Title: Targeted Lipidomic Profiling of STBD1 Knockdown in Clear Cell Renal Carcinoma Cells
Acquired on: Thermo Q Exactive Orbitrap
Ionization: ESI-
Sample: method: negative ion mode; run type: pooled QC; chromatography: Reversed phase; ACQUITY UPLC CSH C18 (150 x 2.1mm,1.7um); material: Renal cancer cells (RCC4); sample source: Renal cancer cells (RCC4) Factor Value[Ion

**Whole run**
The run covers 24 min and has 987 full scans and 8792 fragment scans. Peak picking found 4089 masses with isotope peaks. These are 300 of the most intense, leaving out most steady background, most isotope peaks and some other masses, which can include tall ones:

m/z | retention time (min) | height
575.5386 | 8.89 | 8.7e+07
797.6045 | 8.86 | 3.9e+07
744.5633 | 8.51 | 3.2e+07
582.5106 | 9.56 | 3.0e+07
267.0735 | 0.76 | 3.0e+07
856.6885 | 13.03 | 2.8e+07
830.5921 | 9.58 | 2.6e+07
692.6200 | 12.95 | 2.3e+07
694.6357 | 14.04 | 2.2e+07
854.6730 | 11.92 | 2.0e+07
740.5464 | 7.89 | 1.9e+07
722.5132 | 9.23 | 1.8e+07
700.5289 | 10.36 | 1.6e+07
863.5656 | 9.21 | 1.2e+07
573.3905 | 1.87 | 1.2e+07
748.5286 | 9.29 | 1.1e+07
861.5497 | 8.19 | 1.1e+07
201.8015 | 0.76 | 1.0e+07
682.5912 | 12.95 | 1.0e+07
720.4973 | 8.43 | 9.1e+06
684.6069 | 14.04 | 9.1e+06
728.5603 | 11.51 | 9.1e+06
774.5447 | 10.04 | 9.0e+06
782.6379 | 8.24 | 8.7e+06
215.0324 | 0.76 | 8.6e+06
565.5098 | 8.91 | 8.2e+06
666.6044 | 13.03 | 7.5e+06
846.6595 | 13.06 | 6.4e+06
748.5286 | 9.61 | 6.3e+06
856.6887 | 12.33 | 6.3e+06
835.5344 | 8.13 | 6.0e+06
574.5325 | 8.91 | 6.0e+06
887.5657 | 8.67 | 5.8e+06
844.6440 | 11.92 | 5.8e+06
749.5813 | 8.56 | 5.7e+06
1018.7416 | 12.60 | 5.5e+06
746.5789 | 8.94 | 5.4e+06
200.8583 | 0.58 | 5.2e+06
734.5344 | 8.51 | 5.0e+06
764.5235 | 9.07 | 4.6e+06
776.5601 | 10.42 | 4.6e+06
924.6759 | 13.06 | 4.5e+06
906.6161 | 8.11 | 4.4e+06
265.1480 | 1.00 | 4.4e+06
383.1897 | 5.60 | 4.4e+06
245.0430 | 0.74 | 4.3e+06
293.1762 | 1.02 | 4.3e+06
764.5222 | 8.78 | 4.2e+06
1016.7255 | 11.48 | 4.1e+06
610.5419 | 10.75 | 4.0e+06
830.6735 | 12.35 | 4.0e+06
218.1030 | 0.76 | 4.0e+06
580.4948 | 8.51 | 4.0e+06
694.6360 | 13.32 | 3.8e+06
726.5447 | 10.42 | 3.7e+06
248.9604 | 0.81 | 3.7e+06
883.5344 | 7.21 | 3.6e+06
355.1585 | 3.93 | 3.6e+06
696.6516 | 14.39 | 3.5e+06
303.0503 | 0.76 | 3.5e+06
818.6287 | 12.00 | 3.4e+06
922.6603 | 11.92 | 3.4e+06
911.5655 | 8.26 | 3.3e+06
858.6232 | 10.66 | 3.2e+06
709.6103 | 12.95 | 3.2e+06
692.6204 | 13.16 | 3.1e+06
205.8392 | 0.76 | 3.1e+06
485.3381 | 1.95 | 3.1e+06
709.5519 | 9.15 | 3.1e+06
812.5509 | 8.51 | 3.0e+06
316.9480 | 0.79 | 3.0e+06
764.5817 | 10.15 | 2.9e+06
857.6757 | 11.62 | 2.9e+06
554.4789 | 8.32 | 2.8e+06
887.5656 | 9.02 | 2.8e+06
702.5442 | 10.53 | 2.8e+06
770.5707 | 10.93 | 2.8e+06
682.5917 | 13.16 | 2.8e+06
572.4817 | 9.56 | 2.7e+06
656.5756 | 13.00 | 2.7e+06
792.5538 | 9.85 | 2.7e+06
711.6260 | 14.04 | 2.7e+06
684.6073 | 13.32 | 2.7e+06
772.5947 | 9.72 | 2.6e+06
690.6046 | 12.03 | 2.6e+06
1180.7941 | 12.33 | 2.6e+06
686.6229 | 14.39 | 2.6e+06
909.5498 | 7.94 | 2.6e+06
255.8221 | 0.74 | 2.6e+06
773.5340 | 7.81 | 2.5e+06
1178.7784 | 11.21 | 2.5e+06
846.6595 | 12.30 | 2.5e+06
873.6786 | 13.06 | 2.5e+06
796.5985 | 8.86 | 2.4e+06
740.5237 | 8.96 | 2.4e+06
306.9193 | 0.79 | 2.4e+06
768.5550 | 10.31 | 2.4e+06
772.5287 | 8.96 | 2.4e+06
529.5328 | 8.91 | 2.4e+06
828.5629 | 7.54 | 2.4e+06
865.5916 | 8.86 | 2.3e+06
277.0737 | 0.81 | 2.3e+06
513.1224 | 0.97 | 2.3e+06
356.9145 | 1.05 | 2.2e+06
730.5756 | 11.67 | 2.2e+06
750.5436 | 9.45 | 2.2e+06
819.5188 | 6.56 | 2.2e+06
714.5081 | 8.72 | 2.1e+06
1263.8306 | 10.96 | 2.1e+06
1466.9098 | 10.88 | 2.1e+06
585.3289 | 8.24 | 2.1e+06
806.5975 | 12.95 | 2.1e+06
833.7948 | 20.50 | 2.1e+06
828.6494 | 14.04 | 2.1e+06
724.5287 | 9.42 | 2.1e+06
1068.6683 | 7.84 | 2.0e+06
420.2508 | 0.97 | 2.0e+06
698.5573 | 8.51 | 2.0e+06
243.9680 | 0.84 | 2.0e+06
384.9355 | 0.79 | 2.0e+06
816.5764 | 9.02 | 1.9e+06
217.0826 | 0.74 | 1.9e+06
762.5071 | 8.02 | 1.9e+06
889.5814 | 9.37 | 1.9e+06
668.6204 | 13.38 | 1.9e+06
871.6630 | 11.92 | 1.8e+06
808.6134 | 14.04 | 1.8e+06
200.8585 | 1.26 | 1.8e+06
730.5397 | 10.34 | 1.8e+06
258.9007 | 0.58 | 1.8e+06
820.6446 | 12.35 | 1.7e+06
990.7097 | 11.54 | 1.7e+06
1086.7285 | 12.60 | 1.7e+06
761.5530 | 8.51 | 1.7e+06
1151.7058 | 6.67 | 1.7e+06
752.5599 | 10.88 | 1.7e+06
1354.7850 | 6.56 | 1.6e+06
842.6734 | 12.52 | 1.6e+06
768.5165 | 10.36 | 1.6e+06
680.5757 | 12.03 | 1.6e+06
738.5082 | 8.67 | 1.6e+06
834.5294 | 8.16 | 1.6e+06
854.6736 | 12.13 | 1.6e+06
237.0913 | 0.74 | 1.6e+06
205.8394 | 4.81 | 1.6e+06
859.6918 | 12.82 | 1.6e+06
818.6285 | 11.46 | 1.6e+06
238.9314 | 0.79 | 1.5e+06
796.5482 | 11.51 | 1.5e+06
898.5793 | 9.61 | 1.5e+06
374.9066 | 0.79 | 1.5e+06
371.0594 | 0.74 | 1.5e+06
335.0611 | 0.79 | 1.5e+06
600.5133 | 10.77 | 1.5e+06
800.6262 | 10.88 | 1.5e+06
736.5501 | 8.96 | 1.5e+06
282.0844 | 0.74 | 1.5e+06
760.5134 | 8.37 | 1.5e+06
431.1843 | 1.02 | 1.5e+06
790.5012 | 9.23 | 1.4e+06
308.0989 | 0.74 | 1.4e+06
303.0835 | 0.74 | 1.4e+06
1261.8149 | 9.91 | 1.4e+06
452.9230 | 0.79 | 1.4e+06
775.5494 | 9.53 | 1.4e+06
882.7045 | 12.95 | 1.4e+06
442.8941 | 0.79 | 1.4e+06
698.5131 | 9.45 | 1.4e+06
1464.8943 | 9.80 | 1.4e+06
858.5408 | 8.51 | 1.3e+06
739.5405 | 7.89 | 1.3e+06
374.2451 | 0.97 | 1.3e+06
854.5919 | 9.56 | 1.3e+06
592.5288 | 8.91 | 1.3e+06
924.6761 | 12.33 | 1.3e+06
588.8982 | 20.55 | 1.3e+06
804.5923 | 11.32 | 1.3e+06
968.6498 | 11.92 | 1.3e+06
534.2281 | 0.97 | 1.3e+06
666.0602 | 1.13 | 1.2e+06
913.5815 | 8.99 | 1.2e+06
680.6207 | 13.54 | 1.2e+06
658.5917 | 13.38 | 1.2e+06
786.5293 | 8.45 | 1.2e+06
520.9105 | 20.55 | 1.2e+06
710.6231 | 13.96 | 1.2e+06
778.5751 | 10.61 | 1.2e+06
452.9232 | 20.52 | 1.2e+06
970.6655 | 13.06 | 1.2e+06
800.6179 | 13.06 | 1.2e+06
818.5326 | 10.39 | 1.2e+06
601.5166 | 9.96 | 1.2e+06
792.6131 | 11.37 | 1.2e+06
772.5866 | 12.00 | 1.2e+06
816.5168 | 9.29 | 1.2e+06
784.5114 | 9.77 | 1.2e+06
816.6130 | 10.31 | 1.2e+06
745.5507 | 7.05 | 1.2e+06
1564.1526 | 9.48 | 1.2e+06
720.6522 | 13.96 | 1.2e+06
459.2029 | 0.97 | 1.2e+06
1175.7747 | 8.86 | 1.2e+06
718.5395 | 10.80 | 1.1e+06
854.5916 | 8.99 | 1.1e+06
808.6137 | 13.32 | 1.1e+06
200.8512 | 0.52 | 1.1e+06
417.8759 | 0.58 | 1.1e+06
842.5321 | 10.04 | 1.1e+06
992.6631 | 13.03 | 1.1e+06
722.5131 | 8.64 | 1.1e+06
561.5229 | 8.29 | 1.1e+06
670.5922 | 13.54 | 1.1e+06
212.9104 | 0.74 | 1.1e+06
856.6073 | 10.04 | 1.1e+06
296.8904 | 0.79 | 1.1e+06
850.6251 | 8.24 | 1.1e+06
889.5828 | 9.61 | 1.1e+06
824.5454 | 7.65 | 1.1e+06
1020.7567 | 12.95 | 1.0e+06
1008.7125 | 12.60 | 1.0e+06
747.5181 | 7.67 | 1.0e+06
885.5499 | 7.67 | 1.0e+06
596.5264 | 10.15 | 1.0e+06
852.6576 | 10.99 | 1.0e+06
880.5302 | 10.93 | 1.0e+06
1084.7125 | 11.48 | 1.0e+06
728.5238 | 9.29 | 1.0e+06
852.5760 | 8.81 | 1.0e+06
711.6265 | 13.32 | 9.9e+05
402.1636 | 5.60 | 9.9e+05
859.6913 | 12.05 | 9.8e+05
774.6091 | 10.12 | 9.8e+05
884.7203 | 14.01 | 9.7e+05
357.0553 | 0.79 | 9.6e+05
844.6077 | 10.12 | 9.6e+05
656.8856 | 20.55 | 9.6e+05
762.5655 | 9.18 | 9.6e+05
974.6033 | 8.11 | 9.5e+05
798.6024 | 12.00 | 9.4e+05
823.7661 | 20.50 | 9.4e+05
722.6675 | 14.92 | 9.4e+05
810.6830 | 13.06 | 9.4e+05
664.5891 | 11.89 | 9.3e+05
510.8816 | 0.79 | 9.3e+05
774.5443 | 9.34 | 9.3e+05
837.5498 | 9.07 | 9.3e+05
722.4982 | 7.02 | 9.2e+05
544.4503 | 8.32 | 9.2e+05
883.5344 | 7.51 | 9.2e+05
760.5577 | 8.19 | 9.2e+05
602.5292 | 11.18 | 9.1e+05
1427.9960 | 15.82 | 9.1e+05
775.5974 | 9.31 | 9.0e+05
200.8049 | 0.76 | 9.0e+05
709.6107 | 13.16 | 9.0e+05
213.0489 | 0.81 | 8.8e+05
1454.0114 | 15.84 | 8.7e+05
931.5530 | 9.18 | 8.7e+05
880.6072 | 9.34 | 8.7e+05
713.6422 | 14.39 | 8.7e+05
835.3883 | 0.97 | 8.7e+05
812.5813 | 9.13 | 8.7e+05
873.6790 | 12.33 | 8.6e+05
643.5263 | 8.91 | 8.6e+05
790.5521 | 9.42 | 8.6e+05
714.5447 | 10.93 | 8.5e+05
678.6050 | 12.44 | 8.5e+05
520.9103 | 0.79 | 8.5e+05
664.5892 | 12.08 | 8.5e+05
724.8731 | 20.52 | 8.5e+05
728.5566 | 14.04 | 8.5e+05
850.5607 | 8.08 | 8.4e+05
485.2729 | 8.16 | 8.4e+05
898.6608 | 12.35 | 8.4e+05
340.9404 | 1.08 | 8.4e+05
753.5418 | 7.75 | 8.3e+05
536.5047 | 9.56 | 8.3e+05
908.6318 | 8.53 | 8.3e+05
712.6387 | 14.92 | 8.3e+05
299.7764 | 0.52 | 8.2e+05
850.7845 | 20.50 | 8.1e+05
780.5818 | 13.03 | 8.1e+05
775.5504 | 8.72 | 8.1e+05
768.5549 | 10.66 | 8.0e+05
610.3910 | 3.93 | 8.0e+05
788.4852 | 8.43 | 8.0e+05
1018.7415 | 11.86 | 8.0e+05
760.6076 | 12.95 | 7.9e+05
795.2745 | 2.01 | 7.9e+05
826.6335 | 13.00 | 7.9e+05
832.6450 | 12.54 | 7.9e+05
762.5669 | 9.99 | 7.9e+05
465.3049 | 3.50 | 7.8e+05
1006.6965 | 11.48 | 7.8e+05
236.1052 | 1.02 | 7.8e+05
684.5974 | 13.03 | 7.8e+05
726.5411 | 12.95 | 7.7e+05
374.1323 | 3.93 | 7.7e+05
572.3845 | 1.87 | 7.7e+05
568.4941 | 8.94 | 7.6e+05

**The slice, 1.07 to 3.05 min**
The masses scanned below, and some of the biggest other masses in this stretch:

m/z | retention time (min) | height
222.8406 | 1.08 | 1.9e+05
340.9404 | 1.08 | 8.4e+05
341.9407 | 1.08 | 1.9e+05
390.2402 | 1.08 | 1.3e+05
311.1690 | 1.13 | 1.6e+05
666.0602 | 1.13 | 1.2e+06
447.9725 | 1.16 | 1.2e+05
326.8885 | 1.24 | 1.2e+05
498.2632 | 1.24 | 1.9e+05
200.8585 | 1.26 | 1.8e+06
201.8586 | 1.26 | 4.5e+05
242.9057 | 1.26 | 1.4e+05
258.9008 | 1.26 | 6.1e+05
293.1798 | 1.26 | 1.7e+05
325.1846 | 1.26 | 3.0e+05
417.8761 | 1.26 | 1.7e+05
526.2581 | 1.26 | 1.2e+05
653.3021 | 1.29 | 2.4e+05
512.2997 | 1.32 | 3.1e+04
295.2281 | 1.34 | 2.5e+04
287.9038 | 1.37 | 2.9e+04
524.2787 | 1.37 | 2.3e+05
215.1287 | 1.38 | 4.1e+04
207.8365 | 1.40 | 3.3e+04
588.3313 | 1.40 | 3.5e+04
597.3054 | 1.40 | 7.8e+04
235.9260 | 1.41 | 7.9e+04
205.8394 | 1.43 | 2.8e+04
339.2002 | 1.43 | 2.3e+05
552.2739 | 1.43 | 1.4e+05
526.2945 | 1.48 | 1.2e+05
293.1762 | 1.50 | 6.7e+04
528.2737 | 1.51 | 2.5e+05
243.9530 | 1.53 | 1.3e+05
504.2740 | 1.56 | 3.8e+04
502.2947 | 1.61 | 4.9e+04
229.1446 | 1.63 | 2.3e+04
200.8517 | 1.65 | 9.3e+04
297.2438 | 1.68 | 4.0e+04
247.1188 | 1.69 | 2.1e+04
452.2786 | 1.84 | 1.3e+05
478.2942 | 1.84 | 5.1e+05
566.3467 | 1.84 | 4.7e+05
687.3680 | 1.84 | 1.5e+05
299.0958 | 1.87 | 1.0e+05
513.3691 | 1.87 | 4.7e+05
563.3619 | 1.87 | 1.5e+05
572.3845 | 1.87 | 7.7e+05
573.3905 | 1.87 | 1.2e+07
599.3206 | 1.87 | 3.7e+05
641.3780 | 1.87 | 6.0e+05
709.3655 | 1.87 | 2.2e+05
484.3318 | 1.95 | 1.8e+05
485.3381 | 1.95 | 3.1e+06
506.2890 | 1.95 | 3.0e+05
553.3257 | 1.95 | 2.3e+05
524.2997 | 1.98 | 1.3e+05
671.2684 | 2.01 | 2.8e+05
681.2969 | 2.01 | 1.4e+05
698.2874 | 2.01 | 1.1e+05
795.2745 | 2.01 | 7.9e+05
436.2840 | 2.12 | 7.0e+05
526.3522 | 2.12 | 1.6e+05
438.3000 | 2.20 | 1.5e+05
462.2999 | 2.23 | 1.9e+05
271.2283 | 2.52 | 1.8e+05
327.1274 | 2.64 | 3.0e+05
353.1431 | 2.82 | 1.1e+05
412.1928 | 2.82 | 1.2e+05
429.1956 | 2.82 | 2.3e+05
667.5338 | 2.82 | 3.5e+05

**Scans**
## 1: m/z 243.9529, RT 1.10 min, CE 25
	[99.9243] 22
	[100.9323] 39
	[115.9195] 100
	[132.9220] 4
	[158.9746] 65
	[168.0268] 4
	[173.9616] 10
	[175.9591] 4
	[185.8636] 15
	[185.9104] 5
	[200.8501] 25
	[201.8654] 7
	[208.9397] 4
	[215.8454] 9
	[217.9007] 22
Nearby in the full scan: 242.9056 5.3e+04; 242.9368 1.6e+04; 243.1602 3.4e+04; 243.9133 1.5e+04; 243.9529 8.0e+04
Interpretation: Reads as inorganic or metal-containing ion. Estimated probability 0.80.

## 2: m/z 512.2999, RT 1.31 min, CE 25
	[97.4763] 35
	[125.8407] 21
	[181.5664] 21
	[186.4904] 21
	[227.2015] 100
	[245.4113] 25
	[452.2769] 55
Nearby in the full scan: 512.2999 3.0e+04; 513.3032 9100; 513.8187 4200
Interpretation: A weak lead: LPC 14:0, C22H46NO7P, [M+HCOO]-. Estimated probability 0.64.
Peak assignments:
227.2015 = C14H27O2-
452.2769 = C21H43NO7P- (C2H4O2 lost)

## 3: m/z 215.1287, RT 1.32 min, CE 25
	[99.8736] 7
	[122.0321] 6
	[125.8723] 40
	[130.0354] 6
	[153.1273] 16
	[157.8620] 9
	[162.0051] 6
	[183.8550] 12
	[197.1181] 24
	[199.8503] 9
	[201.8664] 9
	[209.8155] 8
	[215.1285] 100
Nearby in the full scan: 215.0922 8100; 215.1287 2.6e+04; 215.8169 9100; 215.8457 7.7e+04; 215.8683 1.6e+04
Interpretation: Ion formula probably C11H19O4-. A better scan would help confirm this.

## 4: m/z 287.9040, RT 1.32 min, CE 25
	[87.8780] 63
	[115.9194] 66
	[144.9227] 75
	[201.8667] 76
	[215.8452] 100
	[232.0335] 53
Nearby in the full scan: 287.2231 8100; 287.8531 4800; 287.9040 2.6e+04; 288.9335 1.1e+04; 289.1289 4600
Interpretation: Reads as inorganic or metal-containing ion. A better scan would help confirm this. Estimated probability 0.78.

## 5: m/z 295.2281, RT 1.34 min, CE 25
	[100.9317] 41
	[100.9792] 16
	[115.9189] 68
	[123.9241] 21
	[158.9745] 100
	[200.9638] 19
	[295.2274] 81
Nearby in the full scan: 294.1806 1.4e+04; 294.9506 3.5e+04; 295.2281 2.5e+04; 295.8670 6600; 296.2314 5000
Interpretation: Ion formula probably C18H31O3-. Some main peaks are unassigned, so the spectrum may be mixed. The spectrum may be mixed.

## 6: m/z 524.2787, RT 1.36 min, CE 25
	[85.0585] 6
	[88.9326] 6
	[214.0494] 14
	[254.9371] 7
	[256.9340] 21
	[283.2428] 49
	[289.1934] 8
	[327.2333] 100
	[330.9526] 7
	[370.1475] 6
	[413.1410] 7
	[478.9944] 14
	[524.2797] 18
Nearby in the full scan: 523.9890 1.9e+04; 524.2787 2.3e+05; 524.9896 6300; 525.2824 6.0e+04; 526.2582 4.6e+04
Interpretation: LPE 22:6, C27H44NO7P, [M-H]-; lysophosphatidylethanolamine by its class-specific fragments. The chain is known only by its carbons and double bonds.
Peak assignments:
214.0494 = C5H13NO6P-
283.2428 = C21H31-
289.1934 = C15H30O3P-
327.2333 = C22H31O2-
524.2797 = C27H43NO7P- (precursor)

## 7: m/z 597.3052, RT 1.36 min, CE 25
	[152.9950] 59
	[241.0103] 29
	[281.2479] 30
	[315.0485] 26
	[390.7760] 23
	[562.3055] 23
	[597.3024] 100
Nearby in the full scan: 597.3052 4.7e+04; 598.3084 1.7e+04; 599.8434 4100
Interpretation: Composition C27H50O12P-; not identified further. Estimated probability 1.00. Likely class: Glycerophospholipids.
Peak assignments:
152.9950 = C3H6O5P-
281.2479 = C18H33O2-
315.0485 = C9H16O10P-
597.3024 = C27H50O12P- (precursor)

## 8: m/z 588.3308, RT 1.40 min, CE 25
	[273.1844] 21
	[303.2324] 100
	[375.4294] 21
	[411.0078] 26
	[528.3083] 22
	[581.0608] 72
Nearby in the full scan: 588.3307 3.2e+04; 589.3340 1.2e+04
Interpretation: lysophosphatidylcholine; LPC 20:4; C28H50NO7P; [M+HCOO]-.
Peak assignments:
303.2324 = C20H31O2-
528.3083 = C27H47NO7P- (C2H4O2 lost)

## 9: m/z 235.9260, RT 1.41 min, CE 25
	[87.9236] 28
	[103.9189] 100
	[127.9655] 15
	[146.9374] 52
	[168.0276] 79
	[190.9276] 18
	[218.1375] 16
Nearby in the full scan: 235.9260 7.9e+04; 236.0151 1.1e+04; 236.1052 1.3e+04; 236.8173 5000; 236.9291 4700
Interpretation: Reads as inorganic or metal-containing ion. Estimated probability 0.80.

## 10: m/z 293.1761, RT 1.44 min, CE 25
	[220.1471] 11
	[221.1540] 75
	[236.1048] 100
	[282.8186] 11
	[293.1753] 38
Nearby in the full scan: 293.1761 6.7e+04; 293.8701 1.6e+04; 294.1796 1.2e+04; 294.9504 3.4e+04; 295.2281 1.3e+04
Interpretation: Likely formula C17H26O4 ([M-H]-, ion C17H25O4-). Estimated probability 0.99.
Candidates for C17H26O4 [M-H]-, with the chance of each:
CC(C)(C)C1=CC(O)(CCC(=O)O)C=C(C(C)(C)C)C1=O: 37%
CCOC(=O)C1=CC(O)(C(C)(C)C)C(=O)C(C(C)(C)C)=C1: 4%
(3,5-ditert-butyl-4-hydroxyphenyl) 3-hydroxypropanoate, CC(C)(C)c1cc(OC(=O)CCO)cc(C(C)(C)C)c1O: 4%
not listed: 55%
Peak assignments:
220.1471 = C14H20O2-•
221.1540 = C14H21O2- (C3H4O2 lost)
236.1048 = C13H16O4-•
293.1753 = C17H25O4- (precursor)

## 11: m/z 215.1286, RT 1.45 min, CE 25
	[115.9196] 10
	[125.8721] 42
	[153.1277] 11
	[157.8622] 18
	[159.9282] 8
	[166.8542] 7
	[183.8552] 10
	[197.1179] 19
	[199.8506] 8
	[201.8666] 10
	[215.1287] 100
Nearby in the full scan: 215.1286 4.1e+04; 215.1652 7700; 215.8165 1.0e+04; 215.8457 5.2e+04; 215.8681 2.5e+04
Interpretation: Likely formula C11H20O4 ([M-H]-, ion C11H19O4-).

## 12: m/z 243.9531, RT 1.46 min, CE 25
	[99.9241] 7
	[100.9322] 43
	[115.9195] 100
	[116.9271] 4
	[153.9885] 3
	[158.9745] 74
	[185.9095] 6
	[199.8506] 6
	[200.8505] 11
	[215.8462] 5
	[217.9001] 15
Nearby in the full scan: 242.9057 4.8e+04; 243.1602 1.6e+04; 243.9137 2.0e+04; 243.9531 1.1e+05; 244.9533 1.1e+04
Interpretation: Reads as inorganic or metal-containing ion. Estimated probability 0.80.

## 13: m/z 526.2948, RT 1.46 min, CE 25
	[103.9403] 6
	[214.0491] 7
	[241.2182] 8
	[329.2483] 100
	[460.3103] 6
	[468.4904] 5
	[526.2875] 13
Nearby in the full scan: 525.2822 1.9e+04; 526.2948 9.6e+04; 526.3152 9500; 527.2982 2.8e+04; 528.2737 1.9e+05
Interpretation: Level 3: LPE 22:5 | C27H46NO7P | [M-H]-.
Peak assignments:
214.0491 = C5H13NO6P-
241.2182 = C15H29O2-
329.2483 = C22H33O2-
526.2875 = C27H45NO7P- (precursor)

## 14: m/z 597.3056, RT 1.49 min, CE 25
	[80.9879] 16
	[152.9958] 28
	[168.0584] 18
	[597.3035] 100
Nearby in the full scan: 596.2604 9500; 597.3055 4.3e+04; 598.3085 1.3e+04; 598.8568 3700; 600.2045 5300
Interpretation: A weak lead: LPI 18:1, C27H51O12P, [M-H]-. A better scan would help confirm this. Estimated probability 0.68.
Peak assignments:
152.9958 = C3H6O5P-
168.0584 = C12H8O-•
597.3035 = C27H50O12P- (precursor)

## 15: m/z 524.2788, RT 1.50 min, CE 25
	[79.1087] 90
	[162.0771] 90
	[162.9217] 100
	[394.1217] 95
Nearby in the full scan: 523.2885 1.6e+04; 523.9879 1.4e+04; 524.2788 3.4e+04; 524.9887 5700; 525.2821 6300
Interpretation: Composition C27H43NO7P-; not identified further. A better scan would help confirm this. Some main peaks are unassigned, so the spectrum may be mixed.

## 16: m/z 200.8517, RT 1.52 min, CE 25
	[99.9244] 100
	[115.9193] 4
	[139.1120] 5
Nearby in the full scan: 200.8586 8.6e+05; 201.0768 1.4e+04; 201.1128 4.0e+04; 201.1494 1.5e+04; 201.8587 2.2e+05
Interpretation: Reads as inorganic or metal-containing ion. A better scan would help confirm this. Estimated probability 0.77. The spectrum may be mixed.

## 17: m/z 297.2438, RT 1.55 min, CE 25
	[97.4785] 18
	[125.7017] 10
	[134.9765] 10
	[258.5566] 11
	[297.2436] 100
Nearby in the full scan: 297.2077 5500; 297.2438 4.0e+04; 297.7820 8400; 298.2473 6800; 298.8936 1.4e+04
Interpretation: Composition C18H33O3-; not identified further. A better scan would help confirm this.

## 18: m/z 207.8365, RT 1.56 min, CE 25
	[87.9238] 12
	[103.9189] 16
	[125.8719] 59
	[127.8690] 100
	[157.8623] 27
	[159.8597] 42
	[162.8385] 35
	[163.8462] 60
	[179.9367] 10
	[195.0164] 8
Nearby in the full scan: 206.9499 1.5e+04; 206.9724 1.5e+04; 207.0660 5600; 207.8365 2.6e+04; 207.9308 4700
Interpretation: Reads as inorganic or metal-containing ion. Estimated probability 0.80.

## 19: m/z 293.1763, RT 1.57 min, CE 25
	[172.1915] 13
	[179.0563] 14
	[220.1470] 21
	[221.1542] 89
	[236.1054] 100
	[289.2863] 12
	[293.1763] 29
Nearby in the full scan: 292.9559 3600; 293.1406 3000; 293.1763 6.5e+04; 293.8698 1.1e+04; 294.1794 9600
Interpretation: Likely formula C17H26O4 ([M-H]-, ion C17H25O4-). Estimated probability 0.97.
Candidates for C17H26O4 [M-H]-, with the chance of each:
CC(C)(C)C1=CC(O)(CCC(=O)O)C=C(C(C)(C)C)C1=O: 36%
CCOC(=O)C1=CC(O)(C(C)(C)C)C(=O)C(C(C)(C)C)=C1: 4%
(3,5-ditert-butyl-4-hydroxyphenyl) 3-hydroxypropanoate, CC(C)(C)c1cc(OC(=O)CCO)cc(C(C)(C)C)c1O: 4%
not listed: 56%
Peak assignments:
220.1470 = C14H20O2-•
221.1542 = C14H21O2- (C3H4O2 lost)
236.1054 = C13H16O4-•
293.1763 = C17H25O4- (precursor)

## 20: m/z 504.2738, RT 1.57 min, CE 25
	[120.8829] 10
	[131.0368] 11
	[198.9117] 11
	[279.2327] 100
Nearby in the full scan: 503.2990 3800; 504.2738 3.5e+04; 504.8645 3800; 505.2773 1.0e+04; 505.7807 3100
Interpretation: Ion formula probably C24H43NO8P-. This ion alone may not settle the call. Estimated probability 0.61.
Peak assignments:
131.0368 = C8H5NO-•
279.2327 = C18H31O2-

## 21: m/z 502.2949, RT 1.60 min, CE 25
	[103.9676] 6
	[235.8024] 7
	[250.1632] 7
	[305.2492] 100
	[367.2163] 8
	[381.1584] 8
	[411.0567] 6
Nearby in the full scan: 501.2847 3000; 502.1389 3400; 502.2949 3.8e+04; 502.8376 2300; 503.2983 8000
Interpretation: A weak lead: LPE 20:3, C25H46NO7P, [M-H]-. A better scan would help confirm this. Estimated probability 0.70.
Peak assignments:
305.2492 = C20H33O2-

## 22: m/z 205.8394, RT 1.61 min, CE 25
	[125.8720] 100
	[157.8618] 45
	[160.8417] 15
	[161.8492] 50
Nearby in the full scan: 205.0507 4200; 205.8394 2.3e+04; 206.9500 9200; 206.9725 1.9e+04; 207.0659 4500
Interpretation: Reads as inorganic or metal-containing ion. Estimated probability 0.80.

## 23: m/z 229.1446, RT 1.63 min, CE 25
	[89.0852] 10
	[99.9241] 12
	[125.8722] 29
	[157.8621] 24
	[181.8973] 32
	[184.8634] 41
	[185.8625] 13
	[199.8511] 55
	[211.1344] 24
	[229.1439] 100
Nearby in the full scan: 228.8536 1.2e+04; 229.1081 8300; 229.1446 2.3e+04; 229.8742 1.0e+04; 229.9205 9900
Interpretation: Ion formula probably C12H21O4-. A better scan would help confirm this. Some main peaks are unassigned, so the spectrum may be mixed. The spectrum may be mixed.

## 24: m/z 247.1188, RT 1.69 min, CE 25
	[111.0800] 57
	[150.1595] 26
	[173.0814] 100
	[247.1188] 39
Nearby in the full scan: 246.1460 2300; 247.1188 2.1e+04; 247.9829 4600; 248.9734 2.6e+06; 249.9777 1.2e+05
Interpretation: Composition C11H19O6-; not identified further. Estimated probability 0.98.
Peak assignments:
173.0814 = C8H13O4- (C3H6O2 lost)
247.1188 = C11H19O6- (precursor)

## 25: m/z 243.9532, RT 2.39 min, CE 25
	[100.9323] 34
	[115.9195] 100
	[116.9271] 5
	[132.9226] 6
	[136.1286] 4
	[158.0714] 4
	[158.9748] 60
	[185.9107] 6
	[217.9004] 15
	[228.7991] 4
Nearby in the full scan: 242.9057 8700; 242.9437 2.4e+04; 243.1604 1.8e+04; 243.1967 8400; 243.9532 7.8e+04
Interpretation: Reads as inorganic or metal-containing ion. Estimated probability 0.80.

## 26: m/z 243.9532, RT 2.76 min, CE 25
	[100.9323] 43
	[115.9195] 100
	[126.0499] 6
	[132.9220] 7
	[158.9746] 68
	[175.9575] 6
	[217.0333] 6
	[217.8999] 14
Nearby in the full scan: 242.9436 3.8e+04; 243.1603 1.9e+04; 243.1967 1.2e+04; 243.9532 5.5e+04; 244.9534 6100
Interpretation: Reads as inorganic or metal-containing ion. Estimated probability 0.80.

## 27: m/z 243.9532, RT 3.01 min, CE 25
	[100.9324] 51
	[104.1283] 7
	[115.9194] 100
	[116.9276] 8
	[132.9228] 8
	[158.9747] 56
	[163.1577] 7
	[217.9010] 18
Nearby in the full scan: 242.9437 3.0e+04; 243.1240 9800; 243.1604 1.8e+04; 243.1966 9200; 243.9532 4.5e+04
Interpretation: Reads as inorganic or metal-containing ion. Estimated probability 0.80.

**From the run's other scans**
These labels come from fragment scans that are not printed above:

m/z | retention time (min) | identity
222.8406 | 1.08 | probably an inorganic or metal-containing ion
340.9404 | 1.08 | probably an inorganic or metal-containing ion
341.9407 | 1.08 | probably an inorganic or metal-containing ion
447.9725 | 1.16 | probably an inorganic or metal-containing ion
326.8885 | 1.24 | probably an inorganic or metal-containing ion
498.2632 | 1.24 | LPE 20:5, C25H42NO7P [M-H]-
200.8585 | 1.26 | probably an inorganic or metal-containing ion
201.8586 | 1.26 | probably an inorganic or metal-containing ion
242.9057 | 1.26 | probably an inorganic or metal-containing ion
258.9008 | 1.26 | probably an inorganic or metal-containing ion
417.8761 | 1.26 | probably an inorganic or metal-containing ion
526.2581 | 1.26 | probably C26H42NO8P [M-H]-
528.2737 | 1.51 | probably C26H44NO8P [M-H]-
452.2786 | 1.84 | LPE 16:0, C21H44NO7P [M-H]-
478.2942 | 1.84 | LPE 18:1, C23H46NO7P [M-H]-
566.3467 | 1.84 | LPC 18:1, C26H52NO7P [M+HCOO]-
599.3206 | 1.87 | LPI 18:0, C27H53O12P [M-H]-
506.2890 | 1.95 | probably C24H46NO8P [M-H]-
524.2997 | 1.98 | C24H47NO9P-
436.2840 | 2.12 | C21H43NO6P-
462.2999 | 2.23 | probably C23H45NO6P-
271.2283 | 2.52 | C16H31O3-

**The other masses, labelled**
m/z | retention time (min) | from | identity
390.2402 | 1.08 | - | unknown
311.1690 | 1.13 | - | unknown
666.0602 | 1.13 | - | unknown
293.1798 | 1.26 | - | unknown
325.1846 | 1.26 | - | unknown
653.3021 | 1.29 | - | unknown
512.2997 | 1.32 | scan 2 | tentatively LPC 14:0, C22H46NO7P [M+HCOO]-
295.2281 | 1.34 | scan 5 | tentatively C18H31O3- (the spectrum may be mixed)
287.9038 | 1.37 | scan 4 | probably an inorganic or metal-containing ion
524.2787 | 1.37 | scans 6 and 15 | LPE 22:6, C27H44NO7P [M-H]-
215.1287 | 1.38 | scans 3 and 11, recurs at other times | probably C11H20O4 [M-H]- (perhaps background, or a peak's tail)
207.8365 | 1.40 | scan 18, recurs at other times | probably an inorganic or metal-containing ion (perhaps background, or a peak's tail)
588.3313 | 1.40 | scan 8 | LPC 20:4, C28H50NO7P [M+HCOO]-
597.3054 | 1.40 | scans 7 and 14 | tentatively LPI 18:1, C27H51O12P [M-H]-
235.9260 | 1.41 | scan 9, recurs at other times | probably an inorganic or metal-containing ion (perhaps background, or a peak's tail)
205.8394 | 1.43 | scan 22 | probably an inorganic or metal-containing ion
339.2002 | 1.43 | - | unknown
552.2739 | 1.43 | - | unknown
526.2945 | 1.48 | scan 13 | LPE 22:5, C27H46NO7P [M-H]-
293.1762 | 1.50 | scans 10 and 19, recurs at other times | probably C17H26O4 [M-H]- (perhaps background, or a peak's tail)
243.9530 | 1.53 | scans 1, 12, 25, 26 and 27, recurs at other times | probably an inorganic or metal-containing ion (perhaps background, or a peak's tail)
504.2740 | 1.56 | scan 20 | tentatively C24H43NO8P-
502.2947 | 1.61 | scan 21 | tentatively LPE 20:3, C25H46NO7P [M-H]-
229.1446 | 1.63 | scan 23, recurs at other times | tentatively C12H21O4- (the spectrum may be mixed) (perhaps background, or a peak's tail)
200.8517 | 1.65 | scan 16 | probably an inorganic or metal-containing ion
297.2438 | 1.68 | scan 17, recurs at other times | probably C18H33O3- (perhaps background, or a peak's tail)
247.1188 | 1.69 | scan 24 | C11H19O6-
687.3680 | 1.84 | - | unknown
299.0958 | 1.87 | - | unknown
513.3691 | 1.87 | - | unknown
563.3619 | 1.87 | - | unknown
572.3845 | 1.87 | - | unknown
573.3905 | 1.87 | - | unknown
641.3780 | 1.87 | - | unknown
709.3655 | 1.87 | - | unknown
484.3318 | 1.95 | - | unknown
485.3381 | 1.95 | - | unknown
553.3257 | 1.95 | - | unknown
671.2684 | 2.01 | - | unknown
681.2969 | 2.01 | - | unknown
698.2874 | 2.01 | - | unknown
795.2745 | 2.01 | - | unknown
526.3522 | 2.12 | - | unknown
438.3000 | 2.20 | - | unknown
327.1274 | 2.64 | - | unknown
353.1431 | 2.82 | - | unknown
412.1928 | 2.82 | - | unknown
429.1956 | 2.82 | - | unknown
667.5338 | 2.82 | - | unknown